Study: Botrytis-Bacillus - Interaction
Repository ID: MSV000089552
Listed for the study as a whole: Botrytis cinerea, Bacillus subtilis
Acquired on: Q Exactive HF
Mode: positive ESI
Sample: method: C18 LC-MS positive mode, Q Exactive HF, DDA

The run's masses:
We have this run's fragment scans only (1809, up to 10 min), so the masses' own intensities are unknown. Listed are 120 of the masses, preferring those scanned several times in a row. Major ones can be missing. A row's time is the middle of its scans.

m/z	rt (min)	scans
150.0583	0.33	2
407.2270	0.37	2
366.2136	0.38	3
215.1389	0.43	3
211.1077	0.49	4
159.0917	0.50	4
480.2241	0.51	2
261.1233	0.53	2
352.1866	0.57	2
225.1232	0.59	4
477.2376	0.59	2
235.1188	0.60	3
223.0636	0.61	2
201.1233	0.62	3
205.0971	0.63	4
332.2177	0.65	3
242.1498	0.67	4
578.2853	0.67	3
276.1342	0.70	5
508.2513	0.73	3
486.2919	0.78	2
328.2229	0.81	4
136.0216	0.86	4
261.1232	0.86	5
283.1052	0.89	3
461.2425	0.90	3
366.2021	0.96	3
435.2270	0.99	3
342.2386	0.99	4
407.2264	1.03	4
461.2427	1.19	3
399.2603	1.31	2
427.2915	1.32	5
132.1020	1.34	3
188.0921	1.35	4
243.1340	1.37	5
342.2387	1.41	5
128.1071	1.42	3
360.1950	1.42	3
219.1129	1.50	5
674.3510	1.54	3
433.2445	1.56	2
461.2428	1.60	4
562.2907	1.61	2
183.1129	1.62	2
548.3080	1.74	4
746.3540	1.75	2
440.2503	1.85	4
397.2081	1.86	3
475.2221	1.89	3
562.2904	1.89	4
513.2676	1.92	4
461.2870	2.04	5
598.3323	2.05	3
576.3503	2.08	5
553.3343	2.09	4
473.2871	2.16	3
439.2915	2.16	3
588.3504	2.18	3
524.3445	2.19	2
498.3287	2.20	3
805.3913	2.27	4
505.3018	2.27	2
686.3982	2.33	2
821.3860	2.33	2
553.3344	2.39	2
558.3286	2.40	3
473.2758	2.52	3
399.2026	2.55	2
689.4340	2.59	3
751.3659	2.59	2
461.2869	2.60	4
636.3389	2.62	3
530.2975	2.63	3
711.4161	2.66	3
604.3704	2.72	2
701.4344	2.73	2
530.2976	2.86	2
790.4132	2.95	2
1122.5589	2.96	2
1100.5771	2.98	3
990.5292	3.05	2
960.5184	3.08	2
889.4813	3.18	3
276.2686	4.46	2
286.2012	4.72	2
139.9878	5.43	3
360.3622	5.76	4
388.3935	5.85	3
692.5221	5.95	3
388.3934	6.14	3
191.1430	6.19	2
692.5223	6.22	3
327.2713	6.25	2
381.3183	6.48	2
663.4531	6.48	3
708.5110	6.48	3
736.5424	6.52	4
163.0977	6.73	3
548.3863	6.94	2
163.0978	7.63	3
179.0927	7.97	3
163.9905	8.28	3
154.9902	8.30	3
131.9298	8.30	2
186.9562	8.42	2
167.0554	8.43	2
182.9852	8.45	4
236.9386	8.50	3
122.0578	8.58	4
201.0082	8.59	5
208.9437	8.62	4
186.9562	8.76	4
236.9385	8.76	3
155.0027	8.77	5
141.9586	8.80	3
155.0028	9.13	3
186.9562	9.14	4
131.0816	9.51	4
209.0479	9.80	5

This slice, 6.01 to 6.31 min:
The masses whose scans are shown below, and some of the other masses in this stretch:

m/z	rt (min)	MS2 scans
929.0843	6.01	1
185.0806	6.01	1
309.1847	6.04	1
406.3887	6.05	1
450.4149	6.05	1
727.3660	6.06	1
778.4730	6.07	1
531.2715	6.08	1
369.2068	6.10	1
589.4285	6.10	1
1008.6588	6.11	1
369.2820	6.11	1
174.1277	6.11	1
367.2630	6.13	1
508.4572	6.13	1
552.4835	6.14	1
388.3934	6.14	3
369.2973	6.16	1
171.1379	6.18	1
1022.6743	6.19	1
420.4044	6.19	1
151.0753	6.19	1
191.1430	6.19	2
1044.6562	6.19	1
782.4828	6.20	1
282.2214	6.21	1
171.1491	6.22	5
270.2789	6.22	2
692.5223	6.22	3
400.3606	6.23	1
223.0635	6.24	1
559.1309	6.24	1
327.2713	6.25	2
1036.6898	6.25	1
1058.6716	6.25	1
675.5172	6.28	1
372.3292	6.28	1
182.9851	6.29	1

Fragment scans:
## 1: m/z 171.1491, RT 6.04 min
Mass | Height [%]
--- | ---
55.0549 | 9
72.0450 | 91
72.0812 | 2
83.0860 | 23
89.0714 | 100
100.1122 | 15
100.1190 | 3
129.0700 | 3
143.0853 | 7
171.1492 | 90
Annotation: C9H19N2O+; most likely C9H18N2O as [M+H]+. No structure assigned. Estimated probability 0.89.
Peak formulas, by exact mass:
- 171.1492: C9H19N2O+ precursor
- 100.1122: C6H14N+ loss of C3H5NO
- 89.0714: C3H9N2O+ loss of C6H10
- 83.0860: C6H11+ loss of C3H8N2O
- 72.0450: C3H6NO+ loss of C6H13N
- 55.0549: C4H7+ loss of C5H12N2O
Possible structures for C9H18N2O [M+H]+ (probability):
- 3-Cyclohexyl-1,1-dimethylurea, CN(C)C(=O)NC1CCCCC1 28%
- none of these 72%

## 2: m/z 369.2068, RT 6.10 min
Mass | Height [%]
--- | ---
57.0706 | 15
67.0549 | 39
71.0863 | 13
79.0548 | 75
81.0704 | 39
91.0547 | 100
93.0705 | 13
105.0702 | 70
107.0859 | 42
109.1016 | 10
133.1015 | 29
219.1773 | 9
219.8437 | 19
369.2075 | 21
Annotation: Fragments with one fitting formula: 133.1015 C10H13+, 109.1016 C8H13+, 107.0859 C8H11+, 105.0702 C8H9+, 93.0705 C7H9+, 91.0547 C7H7+, 81.0704 C6H9+, 79.0548 C6H7+. Candidate ion formulas, none certain: C23H29O4+, score 0.38.

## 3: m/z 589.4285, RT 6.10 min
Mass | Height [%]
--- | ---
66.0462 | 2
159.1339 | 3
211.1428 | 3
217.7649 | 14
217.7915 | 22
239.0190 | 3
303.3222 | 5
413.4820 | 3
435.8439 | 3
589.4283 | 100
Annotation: Ion formula C30H62NaO9+; adduct and structure open. This ion alone may not settle the call.

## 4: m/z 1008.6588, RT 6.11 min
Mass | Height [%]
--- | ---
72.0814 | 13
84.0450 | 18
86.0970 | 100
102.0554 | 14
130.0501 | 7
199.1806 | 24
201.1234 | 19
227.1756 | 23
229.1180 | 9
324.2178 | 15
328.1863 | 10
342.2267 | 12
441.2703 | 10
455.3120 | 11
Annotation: C51H90N7O13+; most likely C51H89N7O13 as [M+H]+. No structure assigned. Estimated probability 0.99.
Peak formulas, by exact mass:
- 455.3120: C24H43N2O6+
- 342.2267: C16H30N4O4+•
- 324.2178: C18H30NO4+
- 229.1180: C10H17N2O4+
- 227.1756: C12H23N2O2+
- 201.1234: C9H17N2O3+
- 199.1806: C11H23N2O+
- 130.0501: C5H8NO3+
- 102.0554: C4H8NO2+
- 86.0970: C5H12N+
- 84.0450: C4H6NO+
- 72.0814: C4H10N+

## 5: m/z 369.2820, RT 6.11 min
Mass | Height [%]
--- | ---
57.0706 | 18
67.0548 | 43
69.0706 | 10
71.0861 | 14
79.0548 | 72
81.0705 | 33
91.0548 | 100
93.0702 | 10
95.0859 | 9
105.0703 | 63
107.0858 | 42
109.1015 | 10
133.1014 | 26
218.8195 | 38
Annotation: Fragments with one fitting formula: 133.1014 C10H13+, 109.1015 C8H13+, 107.0858 C8H11+, 105.0703 C8H9+, 95.0859 C7H11+, 93.0702 C7H9+, 91.0548 C7H7+, 81.0705 C6H9+, 79.0548 C6H7+, 71.0861 C5H11+. Candidate ion formulas, none certain: C22H41O2S+, score 0.32.

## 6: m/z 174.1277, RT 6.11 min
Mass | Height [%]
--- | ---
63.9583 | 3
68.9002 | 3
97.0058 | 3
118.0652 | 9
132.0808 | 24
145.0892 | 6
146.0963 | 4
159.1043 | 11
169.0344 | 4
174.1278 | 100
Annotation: Tentatively 2,2,4-Trimethyl-1,2-dihydroquinoline, CC1=CC(C)(C)Nc2ccccc21 (C12H15N, [M+H]+). Estimated probability 0.64.
Peak formulas, by exact mass:
- 174.1278: C12H16N+ precursor
- 159.1043: C11H13N+•
- 146.0963: C10H12N+ loss of C2H4
- 145.0892: C10H11N+•
- 132.0808: C9H10N+ loss of C3H6
- 118.0652: C8H8N+ loss of C4H8
Possible structures for C12H15N [M+H]+ (probability):
- 2,2,4-Trimethyl-1,2-dihydroquinoline, CC1=CC(C)(C)Nc2ccccc21 64%
- none of these 36%

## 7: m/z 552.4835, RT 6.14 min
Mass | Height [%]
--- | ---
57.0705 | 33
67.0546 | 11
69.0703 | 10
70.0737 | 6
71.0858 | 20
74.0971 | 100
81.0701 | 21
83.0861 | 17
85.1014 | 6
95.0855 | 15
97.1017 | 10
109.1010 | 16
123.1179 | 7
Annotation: Tentative composition C30H66NO7+. This spectrum alone may not be enough to confirm it. Estimated probability 0.77.
Peak formulas, by exact mass:
- 123.1179: C9H15+
- 109.1010: C8H13+
- 97.1017: C7H13+
- 95.0855: C7H11+
- 85.1014: C6H13+
- 83.0861: C6H11+
- 81.0701: C6H9+
- 71.0858: C5H11+
- 69.0703: C5H9+
- 67.0546: C5H7+
- 57.0705: C4H9+

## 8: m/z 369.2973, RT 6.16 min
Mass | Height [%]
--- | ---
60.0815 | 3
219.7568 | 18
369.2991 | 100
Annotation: Ion formula C20H42NaO4+; adduct and structure open. This ion alone may not settle the call.

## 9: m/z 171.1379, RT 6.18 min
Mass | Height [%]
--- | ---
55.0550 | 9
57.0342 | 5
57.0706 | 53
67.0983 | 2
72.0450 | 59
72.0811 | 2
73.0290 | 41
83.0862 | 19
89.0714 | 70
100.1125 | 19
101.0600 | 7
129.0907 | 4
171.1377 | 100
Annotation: C10H19O2+; most likely C10H18O2 as [M+H]+. No structure assigned.

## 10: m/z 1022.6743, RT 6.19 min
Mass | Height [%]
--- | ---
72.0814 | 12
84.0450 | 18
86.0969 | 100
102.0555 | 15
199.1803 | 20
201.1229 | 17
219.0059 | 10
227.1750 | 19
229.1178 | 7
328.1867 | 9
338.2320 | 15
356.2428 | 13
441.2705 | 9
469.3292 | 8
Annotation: C52H92N7O13+; most likely C52H91N7O13 as [M+H]+. No structure assigned. Estimated probability 0.99.
Peak formulas, by exact mass:
- 338.2320: C17H30N4O3+•
- 328.1867: C15H26N3O5+
- 229.1178: C10H17N2O4+
- 227.1750: C12H23N2O2+
- 201.1229: C9H17N2O3+
- 199.1803: C11H23N2O+
- 102.0555: C4H8NO2+
- 86.0969: C5H12N+
- 84.0450: C4H6NO+
- 72.0814: C4H10N+

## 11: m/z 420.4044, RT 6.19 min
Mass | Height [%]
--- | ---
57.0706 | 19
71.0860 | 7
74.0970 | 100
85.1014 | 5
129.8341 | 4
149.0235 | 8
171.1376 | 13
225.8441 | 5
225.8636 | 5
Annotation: Fragments with one fitting formula: 74.0970 C4H12N+, 71.0860 C5H11+.

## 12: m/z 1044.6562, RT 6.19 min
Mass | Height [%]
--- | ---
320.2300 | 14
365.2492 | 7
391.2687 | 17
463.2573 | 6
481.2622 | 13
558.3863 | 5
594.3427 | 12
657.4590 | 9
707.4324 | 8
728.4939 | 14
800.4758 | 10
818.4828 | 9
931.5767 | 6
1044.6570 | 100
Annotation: Elutes with scan 10, and the two masses fit one molecule, C52H91N7O13, as [M+H]+ there and [M+Na]+ here. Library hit: Surfactin B; C52H91N7O13; [M+Na]+; CC(C)CCCCCCCCC1CC(=O)NC(CCC(=O)O)C(=O)NC(CC(C)C)C(=O)NC(CC(C)C)C(=O)NC(C(C)C)C(=O)NC(CC(=O)O)C(=O)NC(CC(C)C)C(=O)NC(CC(C)C)C(=O)O1. Chain, branch and double-bond positions are not determined.
Peak formulas, by exact mass:
- 1044.6570: C52H91N7NaO13+ precursor
- 365.2492: C25H33O2+
- 320.2300: C13H30N5O4+

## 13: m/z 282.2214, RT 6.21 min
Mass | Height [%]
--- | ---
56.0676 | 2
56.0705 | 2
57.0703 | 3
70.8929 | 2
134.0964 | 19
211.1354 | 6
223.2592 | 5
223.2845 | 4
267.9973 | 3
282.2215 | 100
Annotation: Likely DBDPA, CC(C)(C)c1ccc(Nc2ccc(C(C)(C)C)cc2)cc1 or a close isomer (C20H27N, [M+H]+). Estimated probability 0.72. Likely class: Benzene and substituted derivatives.
Peak formulas, by exact mass:
- 282.2215: C20H28N+ precursor
- 211.1354: C15H17N+•
- 134.0964: C9H12N+ loss of C11H16
- 57.0703: C4H9+
Possible structures for C20H27N [M+H]+ (probability):
- DBDPA, CC(C)(C)c1ccc(Nc2ccc(C(C)(C)C)cc2)cc1 50%
- none of these 50%

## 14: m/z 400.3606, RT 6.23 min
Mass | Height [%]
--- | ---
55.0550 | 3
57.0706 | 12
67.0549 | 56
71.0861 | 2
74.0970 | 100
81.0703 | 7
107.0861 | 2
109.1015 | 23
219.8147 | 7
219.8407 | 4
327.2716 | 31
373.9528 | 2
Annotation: Fragments with one fitting formula: 109.1015 C8H13+, 81.0703 C6H9+, 74.0970 C4H12N+.

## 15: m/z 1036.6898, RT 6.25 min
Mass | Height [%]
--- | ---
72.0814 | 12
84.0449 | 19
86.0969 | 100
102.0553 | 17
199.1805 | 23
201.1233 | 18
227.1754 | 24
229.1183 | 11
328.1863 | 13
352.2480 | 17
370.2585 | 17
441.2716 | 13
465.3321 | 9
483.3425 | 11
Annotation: C53H94N7O13+; most likely C53H93N7O13 as [M+H]+. No structure assigned. Estimated probability 1.00. Likely class: Peptidomimetics.
Peak formulas, by exact mass:
- 465.3321: C26H45N2O5+
- 441.2716: C21H37N4O6+
- 352.2480: C20H34NO4+
- 229.1183: C10H17N2O4+
- 227.1754: C12H23N2O2+
- 201.1233: C9H17N2O3+
- 199.1805: C11H23N2O+
- 102.0553: C4H8NO2+
- 86.0969: C5H12N+
- 84.0449: C4H6NO+
- 72.0814: C4H10N+

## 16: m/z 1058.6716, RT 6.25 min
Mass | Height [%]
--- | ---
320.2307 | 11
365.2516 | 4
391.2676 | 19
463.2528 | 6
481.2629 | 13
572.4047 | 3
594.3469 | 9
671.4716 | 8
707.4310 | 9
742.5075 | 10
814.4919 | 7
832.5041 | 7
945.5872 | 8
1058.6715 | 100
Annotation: Appears at about the same time as scan 15, and together they fit one molecule, C53H93N7O13, as [M+H]+ there and [M+Na]+ here. That would make the ion C53H93N7NaO13+.
Peak formulas, by exact mass:
- 1058.6715: C53H93N7NaO13+ precursor
- 945.5872: C47H82N6NaO12+ loss of C6H11NO
- 365.2516: C14H33N6O5+

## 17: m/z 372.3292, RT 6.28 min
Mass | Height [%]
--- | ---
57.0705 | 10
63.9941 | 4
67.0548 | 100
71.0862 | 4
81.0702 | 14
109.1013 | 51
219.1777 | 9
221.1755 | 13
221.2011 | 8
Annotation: Fragments with one fitting formula: 109.1013 C8H13+, 81.0702 C6H9+, 67.0548 C5H7+. Candidate ion formulas, none certain: C22H46NOS+, score 0.30.

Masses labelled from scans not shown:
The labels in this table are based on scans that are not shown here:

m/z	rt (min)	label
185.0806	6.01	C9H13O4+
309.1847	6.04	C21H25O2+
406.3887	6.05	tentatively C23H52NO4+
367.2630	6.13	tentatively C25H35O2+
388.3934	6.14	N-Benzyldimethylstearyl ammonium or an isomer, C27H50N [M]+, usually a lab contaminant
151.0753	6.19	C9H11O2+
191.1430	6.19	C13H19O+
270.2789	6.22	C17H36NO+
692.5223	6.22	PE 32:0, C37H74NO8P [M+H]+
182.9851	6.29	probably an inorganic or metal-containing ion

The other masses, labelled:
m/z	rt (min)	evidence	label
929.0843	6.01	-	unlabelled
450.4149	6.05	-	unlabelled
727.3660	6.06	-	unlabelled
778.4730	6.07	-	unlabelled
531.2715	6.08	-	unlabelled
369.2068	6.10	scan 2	unlabelled
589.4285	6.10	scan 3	probably C30H62NaO9+
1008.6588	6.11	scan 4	probably C51H89N7O13 [M+H]+
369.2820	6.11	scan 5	unlabelled
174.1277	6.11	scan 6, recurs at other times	tentatively 2,2,4-Trimethyl-1,2-dihydroquinoline, C12H15N [M+H]+, usually a lab contaminant (perhaps background, or a peak's tail)
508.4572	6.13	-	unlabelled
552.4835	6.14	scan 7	tentatively C30H66NO7+
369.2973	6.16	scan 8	probably C20H42NaO4+
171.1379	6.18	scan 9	probably C10H18O2 [M+H]+
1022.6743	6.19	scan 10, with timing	probably [M+H]+ of the molecule that gives 1044.6562 (putatively Surfactin B or an isomer)
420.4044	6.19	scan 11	unlabelled
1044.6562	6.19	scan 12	putatively Surfactin B or an isomer, C52H91N7O13 [M+Na]+
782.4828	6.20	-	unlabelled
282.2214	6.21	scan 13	likely DBDPA or an isomer, C20H27N [M+H]+, usually a lab contaminant
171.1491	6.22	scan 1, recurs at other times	probably C9H18N2O [M+H]+ (perhaps background, or a peak's tail)
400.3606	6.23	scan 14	unlabelled
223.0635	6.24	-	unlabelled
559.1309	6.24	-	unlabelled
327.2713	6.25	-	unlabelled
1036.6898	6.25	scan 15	probably C53H93N7O13 [M+H]+
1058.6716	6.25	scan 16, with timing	probably [M+Na]+ of the molecule that gives 1036.6898 (C53H93N7O13)
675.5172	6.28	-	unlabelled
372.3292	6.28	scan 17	unlabelled

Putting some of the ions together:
- At 6.19 min, 2 masses probably come from one molecule, putatively Surfactin B or an isomer (C52H91N7O13): 1044.6562 [M+Na]+ and 1022.6743 [M+H]+.
- At 6.25 min, 2 masses probably come from one molecule, C53H93N7O13: 1036.6898 [M+H]+ and 1058.6716 [M+Na]+.